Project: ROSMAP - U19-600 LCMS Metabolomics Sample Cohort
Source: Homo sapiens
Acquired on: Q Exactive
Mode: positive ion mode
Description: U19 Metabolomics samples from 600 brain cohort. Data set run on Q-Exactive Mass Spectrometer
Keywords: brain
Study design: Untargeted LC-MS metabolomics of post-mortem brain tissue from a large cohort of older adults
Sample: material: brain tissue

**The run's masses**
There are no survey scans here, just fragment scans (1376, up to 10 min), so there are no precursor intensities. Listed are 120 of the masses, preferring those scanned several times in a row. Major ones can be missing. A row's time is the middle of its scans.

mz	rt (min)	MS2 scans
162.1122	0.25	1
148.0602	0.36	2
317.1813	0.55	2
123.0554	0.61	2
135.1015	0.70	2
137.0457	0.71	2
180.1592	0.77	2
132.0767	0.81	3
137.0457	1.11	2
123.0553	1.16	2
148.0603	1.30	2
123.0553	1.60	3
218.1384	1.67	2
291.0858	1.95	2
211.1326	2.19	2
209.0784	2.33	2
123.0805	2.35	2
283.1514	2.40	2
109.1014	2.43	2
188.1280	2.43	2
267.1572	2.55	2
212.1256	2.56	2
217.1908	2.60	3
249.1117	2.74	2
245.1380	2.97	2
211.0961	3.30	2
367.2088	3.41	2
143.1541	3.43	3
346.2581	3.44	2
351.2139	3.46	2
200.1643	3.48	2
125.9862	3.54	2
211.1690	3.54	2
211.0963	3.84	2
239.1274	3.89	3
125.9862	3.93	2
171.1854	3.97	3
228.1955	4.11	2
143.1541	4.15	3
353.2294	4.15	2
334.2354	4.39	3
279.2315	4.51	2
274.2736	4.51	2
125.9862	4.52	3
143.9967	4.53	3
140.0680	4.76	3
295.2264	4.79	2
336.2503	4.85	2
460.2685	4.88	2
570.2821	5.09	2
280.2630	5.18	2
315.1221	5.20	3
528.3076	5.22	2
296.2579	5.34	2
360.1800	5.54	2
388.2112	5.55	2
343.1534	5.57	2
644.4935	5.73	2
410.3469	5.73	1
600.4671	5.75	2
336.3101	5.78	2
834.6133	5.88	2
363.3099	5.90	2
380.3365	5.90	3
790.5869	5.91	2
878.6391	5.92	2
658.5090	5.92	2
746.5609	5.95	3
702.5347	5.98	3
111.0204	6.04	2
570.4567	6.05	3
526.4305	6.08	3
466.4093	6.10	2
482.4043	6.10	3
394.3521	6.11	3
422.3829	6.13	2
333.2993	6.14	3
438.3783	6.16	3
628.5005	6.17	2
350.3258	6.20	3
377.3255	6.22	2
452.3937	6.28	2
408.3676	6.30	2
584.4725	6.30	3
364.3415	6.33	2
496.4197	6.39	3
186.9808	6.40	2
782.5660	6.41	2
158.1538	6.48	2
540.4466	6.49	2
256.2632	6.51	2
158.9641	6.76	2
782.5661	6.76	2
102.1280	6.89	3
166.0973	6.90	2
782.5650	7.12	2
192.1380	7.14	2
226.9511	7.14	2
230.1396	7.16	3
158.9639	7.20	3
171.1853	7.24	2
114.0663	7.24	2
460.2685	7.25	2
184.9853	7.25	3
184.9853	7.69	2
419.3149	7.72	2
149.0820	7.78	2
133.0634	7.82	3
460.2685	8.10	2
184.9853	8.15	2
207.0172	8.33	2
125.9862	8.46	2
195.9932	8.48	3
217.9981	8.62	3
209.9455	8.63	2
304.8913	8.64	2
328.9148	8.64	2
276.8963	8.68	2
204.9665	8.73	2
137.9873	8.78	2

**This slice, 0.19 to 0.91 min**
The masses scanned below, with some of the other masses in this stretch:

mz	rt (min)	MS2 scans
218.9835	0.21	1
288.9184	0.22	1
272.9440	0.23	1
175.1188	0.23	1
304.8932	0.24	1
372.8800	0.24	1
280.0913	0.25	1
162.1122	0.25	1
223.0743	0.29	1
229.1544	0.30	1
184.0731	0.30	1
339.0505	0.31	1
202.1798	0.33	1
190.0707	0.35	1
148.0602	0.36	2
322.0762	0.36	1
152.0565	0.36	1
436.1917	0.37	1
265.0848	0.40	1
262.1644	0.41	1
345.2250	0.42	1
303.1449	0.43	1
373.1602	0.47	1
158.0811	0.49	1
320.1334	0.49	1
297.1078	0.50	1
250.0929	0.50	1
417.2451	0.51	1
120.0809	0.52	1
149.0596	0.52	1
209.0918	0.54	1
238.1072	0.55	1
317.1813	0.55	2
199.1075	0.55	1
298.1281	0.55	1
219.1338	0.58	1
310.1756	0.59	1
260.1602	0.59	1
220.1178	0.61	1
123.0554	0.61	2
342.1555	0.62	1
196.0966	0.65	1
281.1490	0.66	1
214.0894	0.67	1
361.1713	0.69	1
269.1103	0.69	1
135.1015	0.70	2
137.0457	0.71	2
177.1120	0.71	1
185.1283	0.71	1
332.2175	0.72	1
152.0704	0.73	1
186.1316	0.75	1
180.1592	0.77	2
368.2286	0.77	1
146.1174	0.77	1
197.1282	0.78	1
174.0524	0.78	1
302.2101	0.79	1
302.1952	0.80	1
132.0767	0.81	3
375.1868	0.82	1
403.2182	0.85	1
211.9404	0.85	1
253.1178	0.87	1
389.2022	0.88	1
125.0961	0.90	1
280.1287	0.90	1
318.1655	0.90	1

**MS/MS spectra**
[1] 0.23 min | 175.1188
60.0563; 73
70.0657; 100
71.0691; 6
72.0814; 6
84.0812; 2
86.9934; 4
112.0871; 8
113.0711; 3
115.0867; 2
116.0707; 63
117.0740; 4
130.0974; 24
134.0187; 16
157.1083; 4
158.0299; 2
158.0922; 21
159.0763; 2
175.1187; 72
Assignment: Ion formula C6H15N4O2+; adduct and structure open. Likely class: Carboxylic acids and derivatives.
Peaks:
- 70.0657 C4H8N+
- 72.0814 C4H10N+
- 112.0871 C5H10N3+ (loss of CH5NO2)
- 116.0707 C5H10NO2+ (loss of CH5N3)
- 130.0974 C5H12N3O+ (loss of CH3NO)
- 157.1083 C6H13N4O+ (loss of H2O)
- 158.0922 C6H12N3O2+ (loss of NH3)
- 175.1187 C6H15N4O2+ precursor

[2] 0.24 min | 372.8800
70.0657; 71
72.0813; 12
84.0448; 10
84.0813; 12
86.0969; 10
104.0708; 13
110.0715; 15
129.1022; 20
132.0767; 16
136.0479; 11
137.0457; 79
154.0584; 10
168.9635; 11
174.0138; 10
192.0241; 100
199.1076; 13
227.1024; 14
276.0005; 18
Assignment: Low-mass fragments fit 137.0457 C5H5N4O+, 129.1022 C6H13N2O+, 110.0715 C5H8N3+, 104.0708 C4H10NO2+, 86.0969 C5H12N+, 84.0813 C5H10N+, 84.0448 C4H6NO+, 72.0813 C4H10N+.

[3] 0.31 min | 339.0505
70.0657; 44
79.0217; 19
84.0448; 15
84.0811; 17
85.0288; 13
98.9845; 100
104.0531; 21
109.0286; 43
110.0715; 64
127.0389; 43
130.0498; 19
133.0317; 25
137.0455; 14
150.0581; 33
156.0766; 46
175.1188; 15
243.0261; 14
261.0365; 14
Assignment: Low-mass fragments fit 137.0455 C5H5N4O+, 130.0498 C5H8NO3+, 127.0389 C6H7O3+, 110.0715 C5H8N3+, 109.0286 C6H5O2+, 85.0288 C4H5O2+, 84.0811 C5H10N+, 84.0448 C4H6NO+. Often a marker: 110.0715 (histidine immonium), 84.0811 (lysine or pipecolate immonium), 84.0448 (glutamate or glutamine fragment); isomers are possible.

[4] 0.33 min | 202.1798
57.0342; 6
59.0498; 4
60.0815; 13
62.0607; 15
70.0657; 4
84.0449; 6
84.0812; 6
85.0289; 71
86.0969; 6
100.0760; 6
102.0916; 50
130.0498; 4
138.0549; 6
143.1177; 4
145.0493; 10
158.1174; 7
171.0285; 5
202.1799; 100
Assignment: Ion formula C11H24NO2+; adduct and structure open.
Peaks:
- 57.0342 C3H5O+
- 59.0498 C3H7O+
- 60.0815 C3H10N+
- 62.0607 C2H8NO+
- 70.0657 C4H8N+
- 84.0449 C4H6NO+
- 84.0812 C5H10N+
- 85.0289 C4H5O2+
- 86.0969 C5H12N+
- 100.0760 C5H10NO+
- 102.0916 C5H12NO+
- 158.1174 C8H16NO2+ (loss of C3H8)
- 202.1799 C11H24NO2+ precursor

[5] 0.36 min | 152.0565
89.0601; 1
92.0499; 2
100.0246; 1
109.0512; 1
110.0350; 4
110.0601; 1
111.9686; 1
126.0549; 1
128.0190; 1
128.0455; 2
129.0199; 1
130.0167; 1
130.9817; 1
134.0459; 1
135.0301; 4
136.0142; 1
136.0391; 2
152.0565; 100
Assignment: Ion formula C5H6N5O+; adduct and structure open.
Peaks:
- 109.0512 C4H5N4+ (loss of HNCO)
- 110.0350 C4H4N3O+ (loss of CH2N2)
- 134.0459 C5H4N5+ (loss of H2O)
- 135.0301 C5H3N4O+ (loss of NH3)
- 136.0391 C5H4N4O+•
- 152.0565 C5H6N5O+ precursor

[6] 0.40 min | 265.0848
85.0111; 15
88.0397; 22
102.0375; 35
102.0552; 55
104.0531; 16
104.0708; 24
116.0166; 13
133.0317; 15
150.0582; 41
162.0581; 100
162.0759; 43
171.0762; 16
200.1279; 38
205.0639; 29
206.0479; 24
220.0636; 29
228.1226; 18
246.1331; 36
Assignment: Ion C9H17N2O5S+, likely [M+H]+ of C9H16N2O5S; structure open. Likely class: Carboxylic acids and derivatives.
Peaks:
- 85.0111 C4H5S+
- 88.0397 C3H6NO2+
- 102.0375 C4H8NS+
- 102.0552 C4H8NO2+
- 104.0531 C4H10NS+
- 104.0708 C4H10NO2+
- 116.0166 C4H6NOS+
- 133.0317 C5H9O2S+
- 150.0582 C5H12NO2S+
- 162.0581 C6H12NO2S+
- 162.0759 C6H12NO4+
- 171.0762 C7H11N2O3+ (loss of C2H6O2S)
- 205.0639 C7H13N2O3S+ (loss of C2H4O2)
- 206.0479 C7H12NO4S+ (loss of C2H5NO)
- 220.0636 C8H14NO4S+ (loss of CH3NO)

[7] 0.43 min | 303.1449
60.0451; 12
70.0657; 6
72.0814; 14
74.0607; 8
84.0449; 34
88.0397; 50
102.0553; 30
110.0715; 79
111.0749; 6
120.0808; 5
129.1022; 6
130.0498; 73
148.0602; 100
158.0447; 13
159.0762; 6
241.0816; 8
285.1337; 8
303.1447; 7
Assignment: Ion C15H19N4O3+, likely [M+H]+ of C15H18N4O3; structure open. Likely class: Carboxylic acids and derivatives.
Peaks:
- 60.0451 C2H6NO+
- 70.0657 C4H8N+
- 72.0814 C4H10N+
- 74.0607 C3H8NO+
- 84.0449 C4H6NO+
- 88.0397 C3H6NO2+
- 102.0553 C4H8NO2+
- 110.0715 C5H8N3+
- 120.0808 C8H10N+
- 129.1022 C6H13N2O+
- 130.0498 C5H8NO3+
- 159.0762 C6H11N2O3+
- 303.1447 C15H19N4O3+ precursor
Ranked candidates for C15H18N4O3 [M+H]+:
- Histidinyl-Phenylalanine, NC(Cc1cnc[nH]1)C(=O)NC(Cc1ccccc1)C(=O)O, p=32%
- Phe-his, NC(Cc1ccccc1)C(=O)NC(Cc1cnc[nH]1)C(=O)O, p=4%
- other, p=64%

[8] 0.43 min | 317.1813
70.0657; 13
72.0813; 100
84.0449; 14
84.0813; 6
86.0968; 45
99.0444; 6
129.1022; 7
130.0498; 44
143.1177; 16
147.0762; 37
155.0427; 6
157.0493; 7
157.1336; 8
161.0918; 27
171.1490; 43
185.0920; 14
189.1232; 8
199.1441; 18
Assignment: Ion C13H25N4O5+, likely [M+H]+ of C13H24N4O5; structure open.
Peaks:
- 70.0657 C4H8N+
- 72.0813 C4H10N+
- 84.0449 C4H6NO+
- 84.0813 C5H10N+
- 86.0968 C5H12N+
- 99.0444 C5H7O2+
- 129.1022 C6H13N2O+
- 130.0498 C5H8NO3+
- 143.1177 C7H15N2O+
- 147.0762 C5H11N2O3+
- 157.0493 C7H9O4+
- 157.1336 C8H17N2O+
- 161.0918 C6H13N2O3+
- 171.1490 C9H19N2O+
- 185.0920 C8H13N2O3+
- 189.1232 C8H17N2O3+
- 199.1441 C10H19N2O2+

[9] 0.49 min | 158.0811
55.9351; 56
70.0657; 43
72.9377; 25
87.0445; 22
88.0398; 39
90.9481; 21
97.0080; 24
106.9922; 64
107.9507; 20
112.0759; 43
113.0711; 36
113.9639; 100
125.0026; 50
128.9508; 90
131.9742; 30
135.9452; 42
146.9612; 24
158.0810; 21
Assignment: Ion C7H12NO3+, likely [M+H]+ of C7H11NO3; structure open. Some main peaks are unassigned, so the spectrum may be mixed.

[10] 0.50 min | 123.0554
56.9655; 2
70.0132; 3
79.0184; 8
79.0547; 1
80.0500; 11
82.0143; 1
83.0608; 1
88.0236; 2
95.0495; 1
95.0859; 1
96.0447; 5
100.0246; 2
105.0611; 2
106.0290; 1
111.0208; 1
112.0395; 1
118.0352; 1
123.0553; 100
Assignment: [M+H]+ of C6H6N2O: Nicotinamide, NC(=O)c1cccnc1. Likely class: Pyridines and derivatives.
Peaks:
- 79.0184 C5H3O+ (loss of CH4N2)
- 80.0500 C5H6N+ (loss of HNCO)
- 96.0447 C5H6NO+ (loss of HCN)
- 106.0290 C6H4NO+ (loss of NH3)
- 123.0553 C6H7N2O+ precursor
Ranked candidates for C6H6N2O [M+H]+:
- Nicotinamide, NC(=O)c1cccnc1, p=91%
- other, p=9%

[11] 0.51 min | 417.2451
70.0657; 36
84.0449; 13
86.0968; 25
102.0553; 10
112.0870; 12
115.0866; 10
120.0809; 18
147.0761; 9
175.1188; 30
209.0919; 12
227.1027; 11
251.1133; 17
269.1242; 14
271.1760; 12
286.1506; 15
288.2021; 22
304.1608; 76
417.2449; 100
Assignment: Ion C17H33N6O6+, likely [M+H]+ of C17H32N6O6; structure open. Likely class: Polypeptides.
Peaks:
- 70.0657 C4H8N+
- 84.0449 C4H6NO+
- 86.0968 C5H12N+
- 102.0553 C4H8NO2+
- 112.0870 C5H10N3+
- 115.0866 C5H11N2O+
- 120.0809 C8H10N+
- 147.0761 C5H11N2O3+
- 175.1188 C6H15N4O2+
- 209.0919 C10H13N2O3+
- 227.1027 C10H15N2O4+
- 269.1242 C11H17N4O4+
- 271.1760 C12H23N4O3+
- 286.1506 C11H20N5O4+
- 417.2449 C17H33N6O6+ precursor

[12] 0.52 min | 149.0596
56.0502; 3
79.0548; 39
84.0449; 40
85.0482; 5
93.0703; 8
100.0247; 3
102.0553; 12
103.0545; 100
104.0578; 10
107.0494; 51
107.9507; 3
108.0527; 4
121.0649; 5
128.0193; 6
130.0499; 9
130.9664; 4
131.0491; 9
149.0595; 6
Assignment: Ion C9H9O2+, likely [M+H]+ of C9H8O2; structure open.
Peaks:
- 79.0548 C6H7+ (loss of C3H2O2)
- 93.0703 C7H9+ (loss of C2O2)
- 103.0545 C8H7+ (loss of CH2O2)
- 107.0494 C7H7O+ (loss of C2H2O)
- 121.0649 C8H9O+ (loss of CO)
- 131.0491 C9H7O+ (loss of H2O)
- 149.0595 C9H9O2+ precursor

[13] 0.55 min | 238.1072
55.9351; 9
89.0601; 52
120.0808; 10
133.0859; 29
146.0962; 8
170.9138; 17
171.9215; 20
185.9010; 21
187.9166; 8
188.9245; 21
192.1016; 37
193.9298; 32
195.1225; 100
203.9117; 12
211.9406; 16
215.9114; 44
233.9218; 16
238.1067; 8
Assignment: Ion C12H16NO4+, likely [M+H]+ of C12H15NO4; structure open. Some main peaks are unassigned, so the spectrum may be mixed.

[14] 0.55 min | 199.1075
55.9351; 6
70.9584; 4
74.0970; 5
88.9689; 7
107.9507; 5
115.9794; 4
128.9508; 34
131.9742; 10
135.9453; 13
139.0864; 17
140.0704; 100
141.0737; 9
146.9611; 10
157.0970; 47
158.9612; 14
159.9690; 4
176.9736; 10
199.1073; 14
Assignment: Ion C9H15N2O3+, likely [M+H]+ of C9H14N2O3; structure open.
Peaks:
- 74.0970 C4H12N+
- 139.0864 C7H11N2O+ (loss of C2H4O2)
- 140.0704 C7H10NO2+ (loss of C2H5NO)
- 157.0970 C7H13N2O2+ (loss of C2H2O)
- 199.1073 C9H15N2O3+ precursor

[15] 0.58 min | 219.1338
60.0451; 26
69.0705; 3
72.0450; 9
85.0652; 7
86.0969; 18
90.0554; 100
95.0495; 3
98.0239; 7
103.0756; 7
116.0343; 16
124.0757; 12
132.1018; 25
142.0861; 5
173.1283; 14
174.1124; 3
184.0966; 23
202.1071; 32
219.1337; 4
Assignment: Ion C9H19N2O4+, likely [M+H]+ of C9H18N2O4; structure open. Likely class: Carboxylic acids and derivatives.
Peaks:
- 60.0451 C2H6NO+
- 72.0450 C3H6NO+
- 85.0652 C5H9O+
- 86.0969 C5H12N+
- 90.0554 C3H8NO2+
- 98.0239 C4H4NO2+
- 103.0756 C5H11O2+
- 116.0343 C4H6NO3+
- 124.0757 C7H10NO+
- 132.1018 C6H14NO2+ (loss of C3H5NO2)
- 142.0861 C7H12NO2+ (loss of C2H7NO2)
- 173.1283 C8H17N2O2+ (loss of CH2O2)
- 184.0966 C9H14NO3+ (loss of H2O + NH3)
- 202.1071 C9H16NO4+ (loss of NH3)
- 219.1337 C9H19N2O4+ precursor
Ranked candidates for C9H18N2O4 [M+H]+:
- Pantothenamide, CC(C)(CO)C(O)C(=O)NCCC(N)=O, p=47%
- CC(C)(CN)C(O)C(=O)NCCC(=O)O, p=4%
- other, p=49%

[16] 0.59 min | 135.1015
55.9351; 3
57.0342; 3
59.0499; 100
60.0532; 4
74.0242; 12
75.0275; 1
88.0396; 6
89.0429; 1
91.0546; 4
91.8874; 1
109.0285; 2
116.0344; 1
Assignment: Ion C6H15O3+, likely [M+H]+ of C6H14O3; structure open. Likely class: Organooxygen compounds.
Peaks:
- 59.0499 C3H7O+ (loss of C3H8O2)

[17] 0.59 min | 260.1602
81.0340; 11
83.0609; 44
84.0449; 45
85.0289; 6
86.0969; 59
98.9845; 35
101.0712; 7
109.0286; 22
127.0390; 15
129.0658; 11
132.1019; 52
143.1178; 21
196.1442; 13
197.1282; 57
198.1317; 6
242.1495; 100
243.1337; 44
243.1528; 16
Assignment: Ion C11H22N3O4+, likely [M+H]+ of C11H21N3O4; structure open. Likely class: Carboxylic acids and derivatives.
Peaks:
- 81.0340 C5H5O+
- 83.0609 C4H7N2+
- 84.0449 C4H6NO+
- 85.0289 C4H5O2+
- 86.0969 C5H12N+
- 101.0712 C4H9N2O+
- 109.0286 C6H5O2+
- 127.0390 C6H7O3+
- 129.0658 C5H9N2O2+
- 132.1019 C6H14NO2+
- 143.1178 C7H15N2O+
- 196.1442 C10H18N3O+ (loss of CH2O2 + H2O)
- 197.1282 C10H17N2O2+ (loss of CH5NO2)
- 242.1495 C11H20N3O3+ (loss of H2O)
- 243.1337 C11H19N2O4+ (loss of NH3)
Ranked candidates for C11H21N3O4 [M+H]+:
- Gln-Ile, CCC(C)C(NC(=O)C(N)CCC(N)=O)C(=O)O, p=10%
- Gln-Leu, CC(C)CC(NC(=O)C(N)CCC(N)=O)C(=O)O, p=6%
- other, p=84%

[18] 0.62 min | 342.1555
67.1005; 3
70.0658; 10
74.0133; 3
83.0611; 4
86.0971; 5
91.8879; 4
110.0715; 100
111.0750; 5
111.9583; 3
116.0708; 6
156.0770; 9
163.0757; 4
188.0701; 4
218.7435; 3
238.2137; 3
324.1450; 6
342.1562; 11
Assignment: Ion formula C17H20N5O3+; adduct and structure open. Likely class: Carboxylic acids and derivatives.
Peaks:
- 70.0658 C4H8N+
- 86.0971 C5H12N+
- 110.0715 C5H8N3+
- 116.0708 C5H10NO2+
- 156.0770 C6H10N3O2+
- 163.0757 C10H11O2+
- 324.1450 C17H18N5O2+ (loss of H2O)
- 342.1562 C17H20N5O3+ precursor

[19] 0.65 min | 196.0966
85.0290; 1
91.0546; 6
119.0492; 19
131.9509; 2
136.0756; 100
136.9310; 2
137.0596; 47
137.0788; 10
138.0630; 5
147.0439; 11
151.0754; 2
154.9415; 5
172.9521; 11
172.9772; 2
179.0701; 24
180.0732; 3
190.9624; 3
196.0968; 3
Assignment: Level 3: C10H13NO3 | [M+H]+ | Tyrosine methyl ester or isomer | COC(=O)C(N)Cc1ccc(O)cc1. (Organic acids and derivatives / Carboxylic acids and derivatives).
Peaks:
- 91.0546 C7H7+
- 119.0492 C8H7O+ (loss of C2H7NO2)
- 136.0756 C8H10NO+ (loss of C2H4O2)
- 137.0596 C8H9O2+ (loss of C2H5NO)
- 147.0439 C9H7O2+
- 151.0754 C9H11O2+ (loss of CH3NO)
- 179.0701 C10H11O3+ (loss of NH3)
- 196.0968 C10H14NO3+ precursor

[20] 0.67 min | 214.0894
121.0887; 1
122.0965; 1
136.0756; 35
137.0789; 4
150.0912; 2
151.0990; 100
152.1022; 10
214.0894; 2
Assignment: Ion C10H16NO2S+, likely [M+H]+ of C10H15NO2S; structure open. Likely class: Pyridines and derivatives.
Peaks:
- 136.0756 C8H10NO+ (loss of C2H6OS)
- 151.0990 C9H13NO+•
- 214.0894 C10H16NO2S+ precursor
Ranked candidates for C10H15NO2S [M+H]+:
- 4-methoxy-3,5-dimethyl-2-(methylsulfinylmethyl)pyridine, COc1c(C)cnc(CS(C)=O)c1C, p=45%
- other, p=55%

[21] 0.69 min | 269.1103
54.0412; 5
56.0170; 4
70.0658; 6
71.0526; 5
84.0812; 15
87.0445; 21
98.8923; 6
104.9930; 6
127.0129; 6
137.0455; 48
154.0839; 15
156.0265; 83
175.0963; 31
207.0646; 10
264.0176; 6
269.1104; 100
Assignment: Ion C10H18N2NaO5+, likely [M+Na]+ of C10H18N2O5; structure open. Likely class: Carboxylic acids and derivatives.
Peaks:
- 70.0658 C4H8N+
- 84.0812 C5H10N+
- 87.0445 C4H7O2+
- 137.0455 C4H9O5+
- 154.0839 C6H13NNaO2+
- 156.0265 C4H7NNaO4+
- 175.0963 C8H15O4+ (loss of C2H3N2NaO)
- 269.1104 C10H18N2NaO5+ precursor
Ranked candidates for C10H18N2O5 [M+Na]+:
- Ile-Asp, CCC(C)C(N)C(=O)NC(CC(=O)O)C(=O)O, p=7%
- aspartylleucine, CC(C)CC(NC(=O)C(N)CC(=O)O)C(=O)O, p=6%
- Leu-Asp, CC(C)CC(N)C(=O)NC(CC(=O)O)C(=O)O, p=3%
- other, p=84%

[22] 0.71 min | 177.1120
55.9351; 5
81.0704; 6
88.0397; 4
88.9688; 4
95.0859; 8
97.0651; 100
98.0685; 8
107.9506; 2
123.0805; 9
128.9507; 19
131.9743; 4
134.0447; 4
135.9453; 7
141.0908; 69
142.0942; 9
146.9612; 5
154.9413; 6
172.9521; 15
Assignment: Ion C8H17O4+, likely [M+H]+ of C8H16O4; structure open.
Peaks:
- 81.0704 C6H9+
- 95.0859 C7H11+
- 97.0651 C6H9O+
- 123.0805 C8H11O+ (loss of 3 H2O)
- 141.0908 C8H13O2+ (loss of 2 H2O)
Ranked candidates for C8H16O4 [M+H]+:
- CC(O)C1(O)CCC(O)OC1C (in silico), p=18%
- 2,3-Dihydropyrenophorolic acid, CC(O)CCC(O)CCC(=O)O, p=4%
- other, p=78%

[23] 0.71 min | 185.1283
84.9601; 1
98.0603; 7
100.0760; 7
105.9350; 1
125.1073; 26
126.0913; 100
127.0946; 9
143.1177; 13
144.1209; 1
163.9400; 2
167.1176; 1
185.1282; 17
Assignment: Ion formula C9H17N2O2+; adduct and structure open.
Peaks:
- 98.0603 C5H8NO+ (loss of C4H9NO)
- 100.0760 C5H10NO+ (loss of C4H7NO)
- 125.1073 C7H13N2+ (loss of C2H4O2)
- 126.0913 C7H12NO+ (loss of C2H5NO)
- 143.1177 C7H15N2O+ (loss of C2H2O)
- 185.1282 C9H17N2O2+ precursor

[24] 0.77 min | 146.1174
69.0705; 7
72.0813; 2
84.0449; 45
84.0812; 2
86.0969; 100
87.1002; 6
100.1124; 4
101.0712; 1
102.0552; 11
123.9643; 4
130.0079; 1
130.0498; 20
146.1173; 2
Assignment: Ion formula C7H16NO2+; adduct and structure open.
Peaks:
- 69.0705 C5H9+ (loss of C2H7NO2)
- 84.0449 C4H6NO+
- 86.0969 C5H12N+ (loss of C2H4O2)
- 100.1124 C6H14N+ (loss of CH2O2)
- 102.0552 C4H8NO2+ (loss of C3H8)
- 146.1173 C7H16NO2+ precursor

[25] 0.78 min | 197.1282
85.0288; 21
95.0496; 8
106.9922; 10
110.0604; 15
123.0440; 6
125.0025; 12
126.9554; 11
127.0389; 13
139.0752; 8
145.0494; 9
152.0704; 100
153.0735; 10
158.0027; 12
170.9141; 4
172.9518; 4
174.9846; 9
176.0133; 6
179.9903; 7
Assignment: Ion formula C10H17N2O2+; adduct and structure open.
Peaks:
- 85.0288 C4H5O2+
- 95.0496 C6H7O+
- 110.0604 C6H8NO+ (loss of C4H9NO)
- 123.0440 C7H7O2+ (loss of C3H10N2)
- 139.0752 C8H11O2+ (loss of C2H6N2)
- 152.0704 C8H10NO2+ (loss of C2H7N)
Ranked candidates for C10H13NO2 [M+NH4]+:
- phenacetin, CCOc1ccc(NC(C)=O)cc1, p=11%
- other, p=89%

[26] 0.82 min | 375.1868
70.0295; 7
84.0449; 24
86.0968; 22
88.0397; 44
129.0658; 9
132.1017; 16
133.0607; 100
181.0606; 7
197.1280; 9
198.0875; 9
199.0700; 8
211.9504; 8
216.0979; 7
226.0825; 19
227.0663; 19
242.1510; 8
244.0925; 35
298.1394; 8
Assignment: Ion C15H27N4O7+, likely [M+H]+ of C15H26N4O7; structure open.
Peaks:
- 70.0295 C3H4NO+
- 84.0449 C4H6NO+
- 86.0968 C5H12N+
- 88.0397 C3H6NO2+
- 129.0658 C5H9N2O2+
- 132.1017 C6H14NO2+
- 133.0607 C4H9N2O3+
- 181.0606 C8H9N2O3+
- 197.1280 C10H17N2O2+
- 198.0875 C8H12N3O3+
- 216.0979 C8H14N3O4+
- 226.0825 C9H12N3O4+
- 227.0663 C9H11N2O5+
- 242.1510 C11H20N3O3+
- 244.0925 C9H14N3O5+
- 298.1394 C13H20N3O5+ (loss of C2H7NO2)
Ranked candidates for C15H26N4O7 [M+H]+:
- Asp-Gln-Leu, CC(C)CC(NC(=O)C(CCC(N)=O)NC(=O)C(N)CC(=O)O)C(=O)O, p=9%
- Asp-Gln-Ile, CCC(C)C(NC(=O)C(CCC(N)=O)NC(=O)C(N)CC(=O)O)C(=O)O, p=4%
- other, p=87%

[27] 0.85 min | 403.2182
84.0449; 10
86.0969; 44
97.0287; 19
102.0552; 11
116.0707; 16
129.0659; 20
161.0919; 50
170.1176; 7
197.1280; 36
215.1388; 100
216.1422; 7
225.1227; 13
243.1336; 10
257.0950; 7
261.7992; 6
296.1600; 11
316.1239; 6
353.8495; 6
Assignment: Ion C17H31N4O7+, likely [M+H]+ of C17H30N4O7; structure open. Likely class: Polypeptides.
Peaks:
- 84.0449 C4H6NO+
- 86.0969 C5H12N+
- 97.0287 C5H5O2+
- 102.0552 C4H8NO2+
- 116.0707 C5H10NO2+
- 129.0659 C5H9N2O2+
- 161.0919 C6H13N2O3+
- 170.1176 C9H16NO2+
- 197.1280 C10H17N2O2+
- 215.1388 C10H19N2O3+
- 225.1227 C11H17N2O3+
- 243.1336 C11H19N2O4+
- 296.1600 C14H22N3O4+
Ranked candidates for C17H30N4O7 [M+H]+:
- CC(C)CC(NC(=O)C(N)CCC(=O)O)C(=O)NC(C)C(=O)NC(C)C(=O)O (in silico), p=6%
- CCC(C)C(NC(=O)C(N)CCC(=O)O)C(=O)NC(C)C(=O)NC(C)C(=O)O (in silico), p=6%
- other, p=88%

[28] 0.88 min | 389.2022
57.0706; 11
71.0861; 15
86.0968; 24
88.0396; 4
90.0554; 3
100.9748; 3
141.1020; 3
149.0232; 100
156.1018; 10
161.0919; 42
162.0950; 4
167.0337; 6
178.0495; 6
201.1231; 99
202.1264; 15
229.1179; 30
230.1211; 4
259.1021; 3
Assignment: Ion C16H29N4O7+, likely [M+H]+ of C16H28N4O7; structure open. Likely class: Polypeptides.
Peaks:
- 57.0706 C4H9+
- 71.0861 C5H11+
- 86.0968 C5H12N+
- 88.0396 C3H6NO2+
- 149.0232 C8H5O3+
- 156.1018 C8H14NO2+
- 161.0919 C6H13N2O3+
- 167.0337 C8H7O4+
- 178.0495 C9H8NO3+
- 201.1231 C9H17N2O3+
- 229.1179 C10H17N2O4+
Ranked candidates for C16H28N4O7 [M+H]+:
- CCC(C)C(NC(=O)C(N)CC(=O)O)C(=O)NC(C)C(=O)NC(C)C(=O)O (in silico), p=8%
- CC(C)CC(NC(=O)C(N)CC(=O)O)C(=O)NC(C)C(=O)NC(C)C(=O)O (in silico), p=7%
- other, p=85%

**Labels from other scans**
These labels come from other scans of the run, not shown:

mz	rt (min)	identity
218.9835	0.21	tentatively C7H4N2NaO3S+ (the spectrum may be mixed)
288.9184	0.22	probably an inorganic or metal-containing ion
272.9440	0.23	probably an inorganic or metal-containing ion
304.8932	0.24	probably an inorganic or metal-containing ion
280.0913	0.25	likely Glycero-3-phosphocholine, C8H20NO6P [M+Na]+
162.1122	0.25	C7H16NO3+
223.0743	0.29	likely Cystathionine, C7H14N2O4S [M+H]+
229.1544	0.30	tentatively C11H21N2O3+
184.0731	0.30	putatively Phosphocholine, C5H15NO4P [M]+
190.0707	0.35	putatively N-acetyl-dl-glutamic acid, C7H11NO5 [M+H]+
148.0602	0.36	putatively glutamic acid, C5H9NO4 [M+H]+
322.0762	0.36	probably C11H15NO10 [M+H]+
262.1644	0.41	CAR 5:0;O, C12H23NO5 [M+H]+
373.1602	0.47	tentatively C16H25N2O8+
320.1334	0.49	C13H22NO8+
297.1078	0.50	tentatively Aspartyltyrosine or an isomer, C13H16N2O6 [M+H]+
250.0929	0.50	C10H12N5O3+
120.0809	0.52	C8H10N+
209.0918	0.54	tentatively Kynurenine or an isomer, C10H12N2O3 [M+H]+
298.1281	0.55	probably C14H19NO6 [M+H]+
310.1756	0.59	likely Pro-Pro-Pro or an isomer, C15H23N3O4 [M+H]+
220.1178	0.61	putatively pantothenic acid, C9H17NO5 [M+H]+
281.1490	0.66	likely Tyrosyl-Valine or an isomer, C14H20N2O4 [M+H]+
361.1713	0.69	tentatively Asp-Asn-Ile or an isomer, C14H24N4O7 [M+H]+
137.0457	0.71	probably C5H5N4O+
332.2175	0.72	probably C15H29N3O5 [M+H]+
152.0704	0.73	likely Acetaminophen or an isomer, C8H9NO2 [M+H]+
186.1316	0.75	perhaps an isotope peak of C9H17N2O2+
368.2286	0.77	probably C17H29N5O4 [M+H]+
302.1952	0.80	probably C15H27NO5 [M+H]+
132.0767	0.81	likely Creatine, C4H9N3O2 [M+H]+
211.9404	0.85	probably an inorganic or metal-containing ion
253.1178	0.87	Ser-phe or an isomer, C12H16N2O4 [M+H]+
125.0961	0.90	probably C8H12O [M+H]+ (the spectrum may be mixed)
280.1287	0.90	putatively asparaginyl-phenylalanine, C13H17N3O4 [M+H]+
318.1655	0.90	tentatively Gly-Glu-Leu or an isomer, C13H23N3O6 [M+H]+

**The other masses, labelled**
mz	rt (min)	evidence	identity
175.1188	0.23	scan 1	C6H15N4O2+
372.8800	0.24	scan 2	not assigned
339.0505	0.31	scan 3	not assigned
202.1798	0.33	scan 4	C11H24NO2+
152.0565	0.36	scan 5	C5H6N5O+
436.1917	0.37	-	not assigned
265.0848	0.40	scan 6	probably C9H16N2O5S [M+H]+
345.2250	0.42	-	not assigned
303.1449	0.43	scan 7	probably C15H18N4O3 [M+H]+
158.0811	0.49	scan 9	probably C7H11NO3 [M+H]+ (the spectrum may be mixed)
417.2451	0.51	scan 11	probably C17H32N6O6 [M+H]+
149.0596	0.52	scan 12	probably C9H8O2 [M+H]+
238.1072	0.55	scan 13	probably C12H15NO4 [M+H]+ (the spectrum may be mixed)
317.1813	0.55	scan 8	probably C13H24N4O5 [M+H]+
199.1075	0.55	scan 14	probably C9H14N2O3 [M+H]+
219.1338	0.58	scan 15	probably C9H18N2O4 [M+H]+
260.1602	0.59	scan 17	probably C11H21N3O4 [M+H]+
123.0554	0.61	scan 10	Nicotinamide, C6H6N2O [M+H]+
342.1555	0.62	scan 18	C17H20N5O3+
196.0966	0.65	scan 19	tentatively Tyrosine methyl ester or an isomer, C10H13NO3 [M+H]+
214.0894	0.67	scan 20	probably C10H15NO2S [M+H]+
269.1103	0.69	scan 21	probably C10H18N2O5 [M+Na]+
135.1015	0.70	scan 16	probably C6H14O3 [M+H]+
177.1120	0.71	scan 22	probably C8H16O4 [M+H]+
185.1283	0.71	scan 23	C9H17N2O2+
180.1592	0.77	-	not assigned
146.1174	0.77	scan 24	C7H16NO2+
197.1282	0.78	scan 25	C10H17N2O2+
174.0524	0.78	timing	probably [M+Na]+ of the molecule that gives 152.0704 (likely Acetaminophen or an isomer)
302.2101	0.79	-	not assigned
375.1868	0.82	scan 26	probably C15H26N4O7 [M+H]+
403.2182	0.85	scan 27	probably C17H30N4O7 [M+H]+
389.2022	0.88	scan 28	probably C16H28N4O7 [M+H]+

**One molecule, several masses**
- At 0.73 min, 2 masses probably come from one molecule, likely Acetaminophen or an isomer (C8H9NO2): 152.0704 [M+H]+ and 174.0524 [M+Na]+.